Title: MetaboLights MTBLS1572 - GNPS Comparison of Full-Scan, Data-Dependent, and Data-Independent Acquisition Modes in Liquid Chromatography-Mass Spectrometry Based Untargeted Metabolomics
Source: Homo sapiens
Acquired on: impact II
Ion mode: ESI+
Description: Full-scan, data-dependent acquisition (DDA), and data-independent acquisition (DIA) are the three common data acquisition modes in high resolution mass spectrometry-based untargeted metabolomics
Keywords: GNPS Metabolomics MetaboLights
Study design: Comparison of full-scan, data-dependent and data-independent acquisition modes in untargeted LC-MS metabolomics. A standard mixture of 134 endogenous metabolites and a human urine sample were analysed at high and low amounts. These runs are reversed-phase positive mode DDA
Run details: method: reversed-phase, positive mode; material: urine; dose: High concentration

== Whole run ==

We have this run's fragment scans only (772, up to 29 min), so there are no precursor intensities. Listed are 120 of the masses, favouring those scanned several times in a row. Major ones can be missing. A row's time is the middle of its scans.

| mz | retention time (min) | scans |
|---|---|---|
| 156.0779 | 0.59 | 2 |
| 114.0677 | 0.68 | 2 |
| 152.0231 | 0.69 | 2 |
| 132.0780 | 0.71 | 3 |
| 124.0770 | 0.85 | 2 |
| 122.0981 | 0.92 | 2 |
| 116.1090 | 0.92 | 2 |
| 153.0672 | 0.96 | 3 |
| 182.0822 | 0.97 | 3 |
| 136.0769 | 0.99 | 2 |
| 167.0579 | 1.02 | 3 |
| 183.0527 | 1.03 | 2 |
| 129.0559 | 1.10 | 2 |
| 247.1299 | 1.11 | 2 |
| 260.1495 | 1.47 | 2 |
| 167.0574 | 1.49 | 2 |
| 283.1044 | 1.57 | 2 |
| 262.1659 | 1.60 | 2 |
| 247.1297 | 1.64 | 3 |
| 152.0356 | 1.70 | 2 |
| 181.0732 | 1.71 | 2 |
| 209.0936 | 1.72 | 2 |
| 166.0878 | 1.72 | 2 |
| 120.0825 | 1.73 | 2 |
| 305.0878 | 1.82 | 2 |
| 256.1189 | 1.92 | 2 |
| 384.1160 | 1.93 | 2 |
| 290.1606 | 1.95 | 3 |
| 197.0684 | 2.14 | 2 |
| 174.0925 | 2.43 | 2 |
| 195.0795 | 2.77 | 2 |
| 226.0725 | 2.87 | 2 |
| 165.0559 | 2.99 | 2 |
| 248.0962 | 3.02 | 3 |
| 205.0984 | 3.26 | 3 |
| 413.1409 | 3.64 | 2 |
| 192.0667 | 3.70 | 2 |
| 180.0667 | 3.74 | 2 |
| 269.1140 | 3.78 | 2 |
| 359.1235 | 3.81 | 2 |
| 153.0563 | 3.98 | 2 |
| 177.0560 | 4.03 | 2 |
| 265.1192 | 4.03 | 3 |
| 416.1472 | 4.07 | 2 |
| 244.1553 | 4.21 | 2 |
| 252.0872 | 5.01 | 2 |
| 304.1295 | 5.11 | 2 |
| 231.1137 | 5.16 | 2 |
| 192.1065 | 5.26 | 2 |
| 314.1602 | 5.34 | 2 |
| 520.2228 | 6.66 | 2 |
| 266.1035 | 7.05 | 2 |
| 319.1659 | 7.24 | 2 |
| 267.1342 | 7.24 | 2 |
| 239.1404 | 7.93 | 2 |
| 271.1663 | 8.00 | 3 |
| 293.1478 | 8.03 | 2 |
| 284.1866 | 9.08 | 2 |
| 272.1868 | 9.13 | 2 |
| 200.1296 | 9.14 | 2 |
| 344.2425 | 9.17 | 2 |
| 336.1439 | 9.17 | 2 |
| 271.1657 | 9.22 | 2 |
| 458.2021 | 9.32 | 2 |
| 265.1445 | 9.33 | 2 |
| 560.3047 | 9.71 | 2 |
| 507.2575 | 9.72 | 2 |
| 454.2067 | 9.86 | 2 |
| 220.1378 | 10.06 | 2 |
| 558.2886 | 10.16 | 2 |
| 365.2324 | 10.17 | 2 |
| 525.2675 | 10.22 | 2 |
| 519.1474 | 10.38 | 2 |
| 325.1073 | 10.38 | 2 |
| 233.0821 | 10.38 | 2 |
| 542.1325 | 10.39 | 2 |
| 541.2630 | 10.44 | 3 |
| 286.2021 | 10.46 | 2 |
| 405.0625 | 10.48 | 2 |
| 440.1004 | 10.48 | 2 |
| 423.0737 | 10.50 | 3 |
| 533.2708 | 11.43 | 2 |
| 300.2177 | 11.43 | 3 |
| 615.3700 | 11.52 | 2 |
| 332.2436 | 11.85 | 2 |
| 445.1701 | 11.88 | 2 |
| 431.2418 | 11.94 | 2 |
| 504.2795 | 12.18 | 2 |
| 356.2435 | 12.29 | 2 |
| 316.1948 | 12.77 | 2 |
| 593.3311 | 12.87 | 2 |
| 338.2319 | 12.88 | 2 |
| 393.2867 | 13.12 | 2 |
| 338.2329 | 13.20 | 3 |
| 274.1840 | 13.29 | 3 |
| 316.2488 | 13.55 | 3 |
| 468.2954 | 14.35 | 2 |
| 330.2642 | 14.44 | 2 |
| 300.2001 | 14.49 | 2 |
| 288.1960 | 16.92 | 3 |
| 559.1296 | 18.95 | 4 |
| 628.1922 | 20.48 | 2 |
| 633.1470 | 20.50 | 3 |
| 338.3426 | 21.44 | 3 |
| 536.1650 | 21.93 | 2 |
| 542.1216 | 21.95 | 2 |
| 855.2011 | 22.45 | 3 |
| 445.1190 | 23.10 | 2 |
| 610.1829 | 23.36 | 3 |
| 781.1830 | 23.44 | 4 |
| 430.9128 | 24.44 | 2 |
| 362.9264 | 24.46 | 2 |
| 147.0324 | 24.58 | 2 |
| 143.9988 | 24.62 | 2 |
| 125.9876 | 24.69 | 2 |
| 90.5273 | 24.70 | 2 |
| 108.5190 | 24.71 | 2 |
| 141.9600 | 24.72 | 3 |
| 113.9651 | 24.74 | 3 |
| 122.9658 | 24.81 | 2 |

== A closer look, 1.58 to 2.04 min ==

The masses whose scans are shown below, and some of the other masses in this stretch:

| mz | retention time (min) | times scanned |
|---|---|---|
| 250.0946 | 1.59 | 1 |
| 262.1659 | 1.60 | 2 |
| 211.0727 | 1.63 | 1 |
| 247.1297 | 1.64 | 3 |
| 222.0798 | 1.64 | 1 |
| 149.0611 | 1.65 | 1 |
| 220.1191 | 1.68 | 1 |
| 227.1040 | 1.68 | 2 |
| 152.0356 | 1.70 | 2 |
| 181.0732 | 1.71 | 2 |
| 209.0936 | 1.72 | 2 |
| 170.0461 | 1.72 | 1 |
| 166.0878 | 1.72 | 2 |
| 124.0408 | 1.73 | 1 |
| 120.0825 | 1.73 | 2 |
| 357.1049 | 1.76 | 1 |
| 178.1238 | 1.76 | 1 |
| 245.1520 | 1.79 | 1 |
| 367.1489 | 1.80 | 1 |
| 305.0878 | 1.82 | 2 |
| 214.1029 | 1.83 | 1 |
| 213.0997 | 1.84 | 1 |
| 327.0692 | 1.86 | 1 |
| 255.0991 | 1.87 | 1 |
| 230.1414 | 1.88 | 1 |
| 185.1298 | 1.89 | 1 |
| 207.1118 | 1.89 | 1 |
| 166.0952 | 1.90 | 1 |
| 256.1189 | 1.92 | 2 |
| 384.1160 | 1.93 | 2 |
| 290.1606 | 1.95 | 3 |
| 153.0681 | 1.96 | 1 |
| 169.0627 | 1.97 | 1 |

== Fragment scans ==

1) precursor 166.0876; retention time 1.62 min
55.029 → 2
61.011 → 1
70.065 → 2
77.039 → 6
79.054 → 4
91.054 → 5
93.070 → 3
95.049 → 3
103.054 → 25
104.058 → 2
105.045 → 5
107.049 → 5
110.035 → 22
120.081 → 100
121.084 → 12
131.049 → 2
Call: Level 2: Phenylalanine | C9H11NO2 | [M+H]+ | NC(Cc1ccccc1)C(=O)O.
Fragment ions:
  77.039: C6H5+ phenyl
  79.054: C6H7+ (loss of C3H5NO2)
  91.054: C7H7+ benzyl/tropylium
  93.070: C7H9+ (loss of C2H3NO2)
  103.054: C8H7+ (loss of CH5NO2)
  107.049: C7H7O+ (loss of C2H5NO)
  120.081: C8H10N+ phenylalanine immonium

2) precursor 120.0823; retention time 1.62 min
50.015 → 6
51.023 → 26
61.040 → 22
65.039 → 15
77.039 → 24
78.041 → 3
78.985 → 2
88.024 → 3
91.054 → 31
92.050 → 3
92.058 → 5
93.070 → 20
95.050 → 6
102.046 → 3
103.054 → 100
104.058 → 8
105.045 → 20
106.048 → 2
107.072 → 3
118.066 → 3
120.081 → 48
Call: The ion is C8H10N+. May be an in-source fragment. (p = 1.00).
Fragment ions:
  51.023: C4H3+ (loss of C4H7N)
  65.039: C5H5+ (loss of C3H5N)
  77.039: C6H5+ (loss of C2H5N)
  91.054: C7H7+ (loss of CH3N)
  93.070: C7H9+ (loss of HCN)
  103.054: C8H7+ (loss of NH3)
  120.081: precursor

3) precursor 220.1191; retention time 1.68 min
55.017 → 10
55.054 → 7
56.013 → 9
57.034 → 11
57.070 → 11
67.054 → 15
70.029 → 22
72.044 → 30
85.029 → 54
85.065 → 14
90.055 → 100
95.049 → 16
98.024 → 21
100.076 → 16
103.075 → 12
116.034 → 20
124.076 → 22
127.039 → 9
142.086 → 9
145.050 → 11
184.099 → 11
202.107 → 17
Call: Level 3: C9H17NO5 | [M+H]+ | pantothenic acid or isomer | C(CC(=O)O)NC(=O)C(O)C(C)(C)CO.
Fragment ions:
  55.017: C3H3O+ (loss of C6H15NO4)
  55.054: C4H7+ (loss of C5H11NO5)
  56.013: C2H2NO+ (loss of C7H16O4)
  57.070: C4H9+ (loss of C5H9NO5)
  67.054: C5H7+ (loss of C4H11NO5)
  70.029: C3H4NO+ (loss of C6H14O4)
  72.044: C3H6NO+ (loss of C6H12O4)
  85.065: C5H9O+ (loss of C4H9NO4)
  90.055: C3H8NO2+ (loss of C6H10O3)
  95.049: C6H7O+
  98.024: C4H4NO2+
  103.075: C5H11O2+ (loss of C4H7NO3)
  116.034: C4H6NO3+ (loss of C5H12O2)
  124.076: C7H10NO+
  142.086: C7H12NO2+ (loss of C2H6O3)
  184.099: C9H14NO3+ (loss of 2 H2O)
  202.107: C9H16NO4+ (loss of H2O)

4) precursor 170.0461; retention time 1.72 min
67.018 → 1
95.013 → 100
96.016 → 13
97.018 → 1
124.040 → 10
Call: N-(2-furoyl)glycine, O=C(O)CNC(=O)c1ccco1; C7H7NO4, [M+H]+. No standard was run. (p = 0.92).
Structure candidates for C7H7NO4 [M+H]+, most likely first:
  N-(2-furoyl)glycine, O=C(O)CNC(=O)c1ccco1, p=0.92
  none of these, p=0.08
Fragment ions:
  95.013: C5H3O2+ (loss of C2H5NO2)
  124.040: C6H6NO2+ (loss of CH2O2)

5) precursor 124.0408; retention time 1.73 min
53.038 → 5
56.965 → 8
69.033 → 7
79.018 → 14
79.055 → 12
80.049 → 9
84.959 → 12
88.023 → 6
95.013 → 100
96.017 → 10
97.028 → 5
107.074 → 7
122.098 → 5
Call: The ion is C6H6NO2+. May be an in-source fragment. (p = 0.99).
Fragment ions:
  53.038: C4H5+ (loss of C2HNO2)
  69.033: C4H5O+ (loss of C2HNO)
  79.018: C5H3O+ (loss of CH3NO)
  80.049: C5H6N+ (loss of CO2)
  95.013: C5H3O2+ (loss of CH3N)
  97.028: C5H5O2+ (loss of HCN)

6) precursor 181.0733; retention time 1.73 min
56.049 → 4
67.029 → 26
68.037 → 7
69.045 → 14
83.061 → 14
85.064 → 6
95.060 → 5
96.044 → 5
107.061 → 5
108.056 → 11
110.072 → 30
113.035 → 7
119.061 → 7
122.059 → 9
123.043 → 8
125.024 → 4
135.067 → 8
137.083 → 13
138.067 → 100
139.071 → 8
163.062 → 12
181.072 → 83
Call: C7H8N4O2, [M+H]+: Theobromine or an isomer (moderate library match). O=c1[nH]c(=O)n(C)c2ncn(C)c12.
Fragment ions:
  67.029: C3H3N2+ (loss of C4H6N2O2)
  69.045: C3H5N2+ (loss of C4H4N2O2)
  83.061: C4H7N2+ (loss of C3H2N2O2)
  108.056: C5H6N3+ (loss of C2H3NO2)
  110.072: C5H8N3+ (loss of C2HNO2)
  113.035: C4H5N2O2+ (loss of C3H4N2)
  135.067: C6H7N4+ (loss of CH2O2)
  137.083: C6H9N4+ (loss of CO2)
  138.067: C6H8N3O+ (loss of HNCO)
  163.062: C7H7N4O+ (loss of H2O)
  181.072: precursor

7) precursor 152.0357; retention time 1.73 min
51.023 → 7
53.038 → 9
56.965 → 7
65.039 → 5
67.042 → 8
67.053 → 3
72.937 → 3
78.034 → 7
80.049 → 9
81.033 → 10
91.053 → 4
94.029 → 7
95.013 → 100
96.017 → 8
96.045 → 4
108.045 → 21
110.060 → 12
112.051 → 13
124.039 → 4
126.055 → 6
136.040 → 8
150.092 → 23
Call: Tentatively N-(2-furoyl)glycine, O=C(O)CNC(=O)c1ccco1 (C7H7NO4, [M+H-H2O]+). Another ion of the same compound would help confirm this. (p = 0.51).
Fragment ions:
  51.023: C4H3+ (loss of C3H3NO3)
  53.038: C4H5+ (loss of C3HNO3)
  65.039: C5H5+ (loss of C2HNO3)
  78.034: C5H4N+ (loss of C2H2O3)
  80.049: C5H6N+ (loss of C2O3)
  81.033: C5H5O+ (loss of C2HNO2)
  94.029: C5H4NO+ (loss of C2H2O2)
  95.013: C5H3O2+ (loss of C2H3NO)
  96.045: C5H6NO+ (loss of C2O2)
  108.045: C6H6NO+ (loss of CO2)

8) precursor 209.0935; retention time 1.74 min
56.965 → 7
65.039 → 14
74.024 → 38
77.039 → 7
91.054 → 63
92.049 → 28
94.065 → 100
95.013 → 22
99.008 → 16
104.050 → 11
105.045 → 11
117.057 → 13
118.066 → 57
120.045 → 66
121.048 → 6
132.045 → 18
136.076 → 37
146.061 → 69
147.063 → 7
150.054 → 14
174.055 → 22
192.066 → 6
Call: Putatively Kynurenine (C10H12N2O3, [M+H]+): Nc1ccccc1C(=O)CC(N)C(=O)O.
Fragment ions:
  65.039: C5H5+ (loss of C5H8N2O3)
  74.024: C2H4NO2+ (loss of C8H9NO)
  77.039: C6H5+ phenyl
  91.054: C7H7+ (loss of C3H6N2O3)
  92.049: C6H6N+ (loss of C4H7NO3)
  94.065: C6H8N+ (loss of C4H5NO3)
  99.008: C4H3O3+ (loss of C6H10N2)
  104.050: C7H6N+ (loss of C3H7NO3)
  118.066: C8H8N+ (loss of C2H5NO3)
  120.045: C7H6NO+ (loss of C3H7NO2)
  132.045: C8H6NO+ (loss of C2H7NO2)
  136.076: C8H10NO+ (loss of C2H3NO2)
  146.061: C9H8NO+ (loss of CH5NO2)
  150.054: C8H8NO2+ (loss of C2H5NO)
  174.055: C10H8NO2+ (loss of H2O + NH3)
  192.066: C10H10NO3+ (loss of NH3)

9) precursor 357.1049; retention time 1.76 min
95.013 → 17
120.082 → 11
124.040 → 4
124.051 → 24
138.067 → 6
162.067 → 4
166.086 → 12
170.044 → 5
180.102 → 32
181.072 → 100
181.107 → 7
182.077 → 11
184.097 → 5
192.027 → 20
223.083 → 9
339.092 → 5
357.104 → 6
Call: Neutral losses: C6H8O6 to 181.072. Formula candidates: C13H17N4O8+ 0.57; C11H22N2O9P+ 0.13. The first would be C13H16N4O8 as [M+H]+. If C13H17N4O8+: assigned ions: 339.092 C13H15N4O7+, 184.097 C9H14NO3+, 180.102 C10H14NO2+, 166.086 C9H12NO2+, 162.067 C8H8N3O+, 138.067 C6H8N3O+, 124.051 C5H6N3O+, 124.040 C6H6NO2+, 120.082 C8H10N+, 95.013 C5H3O2+. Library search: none.

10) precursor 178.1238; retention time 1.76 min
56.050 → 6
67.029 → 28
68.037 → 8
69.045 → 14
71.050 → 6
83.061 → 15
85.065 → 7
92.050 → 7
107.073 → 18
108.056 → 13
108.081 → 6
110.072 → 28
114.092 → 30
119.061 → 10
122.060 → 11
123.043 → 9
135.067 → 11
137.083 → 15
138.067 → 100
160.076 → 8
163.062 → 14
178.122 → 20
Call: Tentative composition C11H16NO+. Some main peaks are unassigned, so the spectrum may be mixed.

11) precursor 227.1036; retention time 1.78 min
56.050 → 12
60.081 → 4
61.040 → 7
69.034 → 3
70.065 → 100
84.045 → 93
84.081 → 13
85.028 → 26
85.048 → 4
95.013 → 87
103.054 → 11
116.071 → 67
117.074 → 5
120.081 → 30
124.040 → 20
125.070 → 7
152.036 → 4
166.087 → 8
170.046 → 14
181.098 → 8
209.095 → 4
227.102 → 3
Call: Tentative: PyroGlu-Pro (C10H14N2O4, [M+H]+), O=C1CCC(C(=O)N2CCCC2C(=O)O)N1, or a close isomer.
Fragment ions:
  56.050: C3H6N+ (loss of C7H9NO4)
  70.065: C4H8N+ (loss of C6H7NO4)
  84.045: C4H6NO+ (loss of C6H9NO3)
  84.081: C5H10N+ (loss of C5H5NO4)
  116.071: C5H10NO2+ (loss of C5H5NO2)
  125.070: C6H9N2O+ (loss of C4H6O3)
  181.098: C9H13N2O2+ (loss of CH2O2)
  209.095: C10H13N2O3+ (loss of H2O)
  227.102: precursor

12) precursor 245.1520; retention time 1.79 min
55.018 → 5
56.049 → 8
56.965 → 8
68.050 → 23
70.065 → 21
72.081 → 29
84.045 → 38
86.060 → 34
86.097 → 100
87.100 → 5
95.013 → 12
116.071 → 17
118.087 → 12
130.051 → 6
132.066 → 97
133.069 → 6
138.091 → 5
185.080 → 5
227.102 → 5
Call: [M+H]+ of C11H20N2O4; a weak lead is CC(C)CC(N)C(=O)N1CC(O)CC1C(=O)O or something close to it. (p = 0.65).
Fragment ions:
  55.018: C3H3O+ (loss of C8H18N2O3)
  56.049: C3H6N+ (loss of C8H15NO4)
  68.050: C4H6N+ (loss of C7H15NO4)
  70.065: C4H8N+ (loss of C7H13NO4)
  72.081: C4H10N+ (loss of C7H11NO4)
  84.045: C4H6NO+ (loss of C7H15NO3)
  86.060: C4H8NO+ (loss of C7H13NO3)
  86.097: C5H12N+ (loss of C6H9NO4)
  95.013: C5H3O2+
  116.071: C5H10NO2+ (loss of C6H11NO2)
  118.087: C5H12NO2+ (loss of C6H9NO2)
  130.051: C5H8NO3+ (loss of C6H13NO)
  132.066: C5H10NO3+ (loss of C6H11NO)
  138.091: C8H12NO+ (loss of C3H9NO3)
  185.080: C9H13O4+ (loss of C2H8N2)

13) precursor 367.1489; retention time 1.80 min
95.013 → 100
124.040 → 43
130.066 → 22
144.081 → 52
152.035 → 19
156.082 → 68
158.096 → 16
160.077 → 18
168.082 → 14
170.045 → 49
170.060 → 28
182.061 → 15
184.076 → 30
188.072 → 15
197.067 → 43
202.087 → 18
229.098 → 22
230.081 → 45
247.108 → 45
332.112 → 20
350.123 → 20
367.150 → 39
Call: Likely calcium adduct ion: CaC14H31O6S+. (p = 0.52)

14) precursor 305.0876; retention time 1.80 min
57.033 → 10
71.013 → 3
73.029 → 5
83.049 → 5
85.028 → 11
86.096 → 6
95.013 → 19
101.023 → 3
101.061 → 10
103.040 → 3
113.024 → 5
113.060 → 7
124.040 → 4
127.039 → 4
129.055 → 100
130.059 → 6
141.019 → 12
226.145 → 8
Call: C12H17O9+; most likely C12H16O9 as [M+H]+. No structure assigned. (p = 0.92). Class: Organooxygen compounds.
Structure candidates for C12H16O9 [M+H]+, most likely first:
  CC1=C(OC2OC(C(=O)O)C(O)C(O)C2O)C(=O)C(C)O1 (in silico), p=0.16
  none of these, p=0.84
Fragment ions:
  57.033: C3H5O+
  73.029: C3H5O2+
  83.049: C5H7O+
  85.028: C4H5O2+
  95.013: C5H3O2+
  101.061: C5H9O2+
  113.024: C5H5O3+ (loss of C7H12O6)
  113.060: C6H9O2+ (loss of C6H8O7)
  129.055: C6H9O3+ (loss of C6H8O6)
  141.019: C6H5O4+ (loss of C6H12O5)

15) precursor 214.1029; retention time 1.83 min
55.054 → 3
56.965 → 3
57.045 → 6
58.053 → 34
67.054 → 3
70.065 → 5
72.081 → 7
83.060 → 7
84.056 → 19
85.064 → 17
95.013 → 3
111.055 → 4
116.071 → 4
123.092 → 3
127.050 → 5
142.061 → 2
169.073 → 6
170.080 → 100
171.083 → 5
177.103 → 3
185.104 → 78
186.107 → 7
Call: Small ions: 72.081 C4H10N+, 57.045 C2H5N2+. No confident formula. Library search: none.

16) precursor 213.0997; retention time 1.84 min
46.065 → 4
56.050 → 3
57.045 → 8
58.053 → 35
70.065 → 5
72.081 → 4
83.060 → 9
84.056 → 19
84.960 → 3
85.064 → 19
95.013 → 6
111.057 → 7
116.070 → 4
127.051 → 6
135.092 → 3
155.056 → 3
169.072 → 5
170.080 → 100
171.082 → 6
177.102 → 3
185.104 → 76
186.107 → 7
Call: Neutral losses: CO to 185.104, C5H7NO3 to 84.056. Small ions: 111.057 C5H7N2O+, 57.045 C2H5N2+. Formula candidates: C8H13N4O3+ 0.24. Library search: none.

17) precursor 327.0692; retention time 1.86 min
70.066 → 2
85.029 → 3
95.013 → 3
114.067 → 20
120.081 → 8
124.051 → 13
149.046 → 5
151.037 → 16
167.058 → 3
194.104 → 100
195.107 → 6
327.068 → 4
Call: Comes out with scan 14, and the two masses fit one molecule, C12H16O9, as [M+H]+ there and [M+Na]+ here. The ion is then C12H16NaO9+.

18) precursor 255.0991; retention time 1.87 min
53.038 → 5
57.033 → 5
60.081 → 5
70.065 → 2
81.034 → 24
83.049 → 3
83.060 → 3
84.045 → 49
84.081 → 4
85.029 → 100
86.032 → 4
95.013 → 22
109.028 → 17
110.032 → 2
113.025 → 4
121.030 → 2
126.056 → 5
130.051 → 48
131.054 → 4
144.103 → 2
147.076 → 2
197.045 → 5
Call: Tentative composition C11H15N2O5+. (p = 0.62).
Fragment ions:
  53.038: C4H5+
  57.033: C3H5O+ (loss of C8H10N2O4)
  60.081: C3H10N+ (loss of C8H5NO5)
  81.034: C5H5O+ (loss of C6H10N2O4)
  84.045: C4H6NO+ (loss of C7H9NO4)
  85.029: C4H5O2+ (loss of C7H10N2O3)
  95.013: C5H3O2+ (loss of C6H12N2O3)
  109.028: C6H5O2+ (loss of C5H10N2O3)
  126.056: C6H8NO2+ (loss of C5H7NO3)
  130.051: C5H8NO3+ (loss of C6H7NO2)
  197.045: C9H9O5+ (loss of C2H6N2)

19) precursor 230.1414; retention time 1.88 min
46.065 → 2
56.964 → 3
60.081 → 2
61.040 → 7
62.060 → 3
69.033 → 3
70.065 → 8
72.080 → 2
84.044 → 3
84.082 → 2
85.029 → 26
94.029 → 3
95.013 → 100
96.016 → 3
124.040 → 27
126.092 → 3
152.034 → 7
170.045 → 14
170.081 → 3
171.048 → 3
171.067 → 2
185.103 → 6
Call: Small ions: 70.065 C4H8N+. Formula candidates: C11H20NO4+ 0.20. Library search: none.

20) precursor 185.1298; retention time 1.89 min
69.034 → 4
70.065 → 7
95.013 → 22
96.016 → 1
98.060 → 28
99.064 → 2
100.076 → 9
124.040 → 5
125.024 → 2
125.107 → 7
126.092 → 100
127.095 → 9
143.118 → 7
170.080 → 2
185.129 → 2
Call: Likely N-[3-(2-oxopyrrolidin-1-yl)propyl]acetamide, CC(=O)NCCCN1CCCC1=O (C9H16N2O2, [M+H]+). (p = 0.76).
Structure candidates for C9H16N2O2 [M+H]+, most likely first:
  N-[3-(2-oxopyrrolidin-1-yl)propyl]acetamide, CC(=O)NCCCN1CCCC1=O, p=0.76
  none of these, p=0.24
Fragment ions:
  70.065: C4H8N+ pyrrolinium (proline/pyrrolidine immonium)
  95.013: C5H3O2+
  98.060: C5H8NO+ (loss of C4H9NO)
  100.076: C5H10NO+ (loss of C4H7NO)
  125.107: C7H13N2+ (loss of C2H4O2)
  126.092: C7H12NO+ (loss of C2H5NO)
  143.118: C7H15N2O+ (loss of C2H2O)
  185.129: precursor

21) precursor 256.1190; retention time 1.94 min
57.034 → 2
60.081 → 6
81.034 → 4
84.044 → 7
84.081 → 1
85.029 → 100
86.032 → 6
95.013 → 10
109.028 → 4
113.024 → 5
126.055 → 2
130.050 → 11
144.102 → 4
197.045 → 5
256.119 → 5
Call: C12H18NO5+; most likely C12H17NO5 as [M+H]+. No structure assigned. (p = 0.77).
Structure candidates for C12H17NO5 [M+H]+, most likely first:
  2-furoylcarnitine, C[N+](C)(C)CC(CC(=O)[O-])OC(=O)c1ccco1, p=0.18
  none of these, p=0.82
Fragment ions:
  60.081: C3H10N+ (loss of C9H8O5)
  81.034: C5H5O+ (loss of C7H13NO4)
  84.044: C4H6NO+ (loss of C8H12O4)
  85.029: C4H5O2+ (loss of C8H13NO3)
  95.013: C5H3O2+ (loss of C7H15NO3)
  109.028: C6H5O2+ (loss of C6H13NO3)
  113.024: C5H5O3+ (loss of C7H13NO2)
  130.050: C5H8NO3+ (loss of C7H10O2)
  144.102: C7H14NO2+ (loss of C5H4O3)
  197.045: C9H9O5+ (loss of C3H9N)
  256.119: precursor

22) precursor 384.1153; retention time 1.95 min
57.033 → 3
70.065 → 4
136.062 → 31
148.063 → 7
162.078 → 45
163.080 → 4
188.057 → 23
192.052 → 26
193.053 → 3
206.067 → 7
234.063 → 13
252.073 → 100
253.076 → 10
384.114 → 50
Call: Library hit: S-N6-succinyladenosine; C14H17N5O8; [M+H]+; O=C(O)CC(Nc1ncnc2c1ncn2C1OC(CO)C(O)C1O)C(=O)O.
Fragment ions:
  57.033: C3H5O+
  148.063: C6H6N5+
  252.073: C9H10N5O4+ (loss of C5H8O4)
  384.114: precursor

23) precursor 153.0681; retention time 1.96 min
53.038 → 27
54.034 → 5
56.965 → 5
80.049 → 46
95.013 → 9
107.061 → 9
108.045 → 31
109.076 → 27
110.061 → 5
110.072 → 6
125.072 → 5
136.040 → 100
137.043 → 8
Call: C7H9N2O2+; most likely C7H8N2O2 as [M+H]+. No structure assigned. (p = 0.88).
Structure candidates for C7H8N2O2 [M+H]+, most likely first:
  N1-Methyl-4-pyridone-3-carboxamide, Cn1ccc(=O)c(C(N)=O)c1, p=0.29
  none of these, p=0.71
Fragment ions:
  53.038: C4H5+ (loss of C3H4N2O2)
  54.034: C3H4N+ (loss of C4H5NO2)
  80.049: C5H6N+ (loss of C2H3NO2)
  95.013: C5H3O2+ (loss of C2H6N2)
  107.061: C6H7N2+ (loss of CH2O2)
  108.045: C6H6NO+ (loss of CH3NO)
  109.076: C6H9N2+ (loss of CO2)
  110.061: C6H8NO+ (loss of HNCO)
  125.072: C6H9N2O+ (loss of CO)
  136.040: C7H6NO2+ (loss of NH3)

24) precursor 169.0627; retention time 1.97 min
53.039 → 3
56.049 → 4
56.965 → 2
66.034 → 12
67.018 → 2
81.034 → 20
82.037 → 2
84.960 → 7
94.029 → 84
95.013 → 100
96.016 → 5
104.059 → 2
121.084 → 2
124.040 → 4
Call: Neutral losses: C2H5NO2 to 94.029. Formula candidates: C7H9N2O3+ 0.35. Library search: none.

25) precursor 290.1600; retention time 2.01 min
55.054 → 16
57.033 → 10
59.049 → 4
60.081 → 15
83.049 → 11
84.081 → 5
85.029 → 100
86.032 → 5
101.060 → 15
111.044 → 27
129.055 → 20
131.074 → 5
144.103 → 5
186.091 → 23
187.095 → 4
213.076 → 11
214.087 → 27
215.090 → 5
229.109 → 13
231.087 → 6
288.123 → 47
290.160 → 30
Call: Level 3: CAR 6:1;O2 | C13H23NO6 | [M+H]+.
Fragment ions:
  55.054: C4H7+
  57.033: C3H5O+
  60.081: C3H10N+
  83.049: C5H7O+
  84.081: C5H10N+
  85.029: C4H5O2+
  101.060: C5H9O2+ (loss of C8H15NO4)
  111.044: C6H7O2+ (loss of C7H17NO4)
  129.055: C6H9O3+ (loss of C7H15NO3)
  144.103: C7H14NO2+ (loss of C6H10O4)
  186.091: C12H12NO+
  213.076: C10H13O5+
  229.109: C11H17O5+ (loss of C2H7NO)
  231.087: C10H15O6+ (loss of C3H9N)
  290.160: precursor

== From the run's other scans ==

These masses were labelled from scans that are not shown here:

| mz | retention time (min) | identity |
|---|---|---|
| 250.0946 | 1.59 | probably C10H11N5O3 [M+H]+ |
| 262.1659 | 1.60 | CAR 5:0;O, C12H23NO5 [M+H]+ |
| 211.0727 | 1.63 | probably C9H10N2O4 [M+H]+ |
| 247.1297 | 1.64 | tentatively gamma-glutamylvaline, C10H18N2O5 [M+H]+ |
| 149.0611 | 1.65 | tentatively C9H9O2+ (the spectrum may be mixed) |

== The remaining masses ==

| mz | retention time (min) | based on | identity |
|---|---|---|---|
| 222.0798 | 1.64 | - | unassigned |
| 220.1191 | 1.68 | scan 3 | tentatively pantothenic acid or an isomer, C9H17NO5 [M+H]+ |
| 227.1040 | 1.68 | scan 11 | tentatively PyroGlu-Pro or an isomer, C10H14N2O4 [M+H]+ |
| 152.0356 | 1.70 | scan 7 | tentatively N-(2-furoyl)glycine, C7H7NO4 [M+H-H2O]+ |
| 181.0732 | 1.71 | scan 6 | tentatively Theobromine or an isomer, C7H8N4O2 [M+H]+ |
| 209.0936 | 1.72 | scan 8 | putatively Kynurenine, C10H12N2O3 [M+H]+ |
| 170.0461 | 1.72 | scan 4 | N-(2-furoyl)glycine, C7H7NO4 [M+H]+ |
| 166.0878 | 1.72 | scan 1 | putatively Phenylalanine, C9H11NO2 [M+H]+ |
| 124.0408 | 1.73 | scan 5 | C6H6NO2+ |
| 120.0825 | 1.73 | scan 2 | C8H10N+ |
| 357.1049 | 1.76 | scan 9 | unassigned |
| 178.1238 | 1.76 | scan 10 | tentatively C11H16NO+ (the spectrum may be mixed) |
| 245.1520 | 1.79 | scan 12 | tentatively CC(C)CC(N)C(=O)N1CC(O)CC1C(=O)O or an isomer, C11H20N2O4 [M+H]+ |
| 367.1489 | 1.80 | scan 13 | probably a calcium adduct ion |
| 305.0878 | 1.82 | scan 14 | probably C12H16O9 [M+H]+ |
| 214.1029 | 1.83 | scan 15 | unassigned |
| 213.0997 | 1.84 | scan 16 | unassigned |
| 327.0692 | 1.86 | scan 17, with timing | probably [M+Na]+ of the molecule that gives 305.0878 (C12H16O9) |
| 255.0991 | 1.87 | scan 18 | tentatively C11H15N2O5+ |
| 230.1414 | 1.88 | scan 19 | unassigned |
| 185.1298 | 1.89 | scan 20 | likely N-[3-(2-oxopyrrolidin-1-yl)propyl]acetamide, C9H16N2O2 [M+H]+ |
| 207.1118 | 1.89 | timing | probably [M+Na]+ of the molecule that gives 185.1298 (likely N-[3-(2-oxopyrrolidin-1-yl)propyl]acetamide) |
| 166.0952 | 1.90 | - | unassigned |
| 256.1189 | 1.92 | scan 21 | probably C12H17NO5 [M+H]+ |
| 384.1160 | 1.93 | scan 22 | putatively S-N6-succinyladenosine, C14H17N5O8 [M+H]+ |
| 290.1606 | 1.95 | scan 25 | CAR 6:1;O2, C13H23NO6 [M+H]+ |
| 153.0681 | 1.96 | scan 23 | probably C7H8N2O2 [M+H]+ |
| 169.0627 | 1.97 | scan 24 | unassigned |

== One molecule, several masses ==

- At 1.82 min, 2 masses probably come from one molecule, C12H16O9: 305.0878 [M+H]+ and 327.0692 [M+Na]+.
- At 1.89 min, 2 masses probably come from one molecule, likely N-[3-(2-oxopyrrolidin-1-yl)propyl]acetamide (C9H16N2O2): 185.1298 [M+H]+ and 207.1118 [M+Na]+.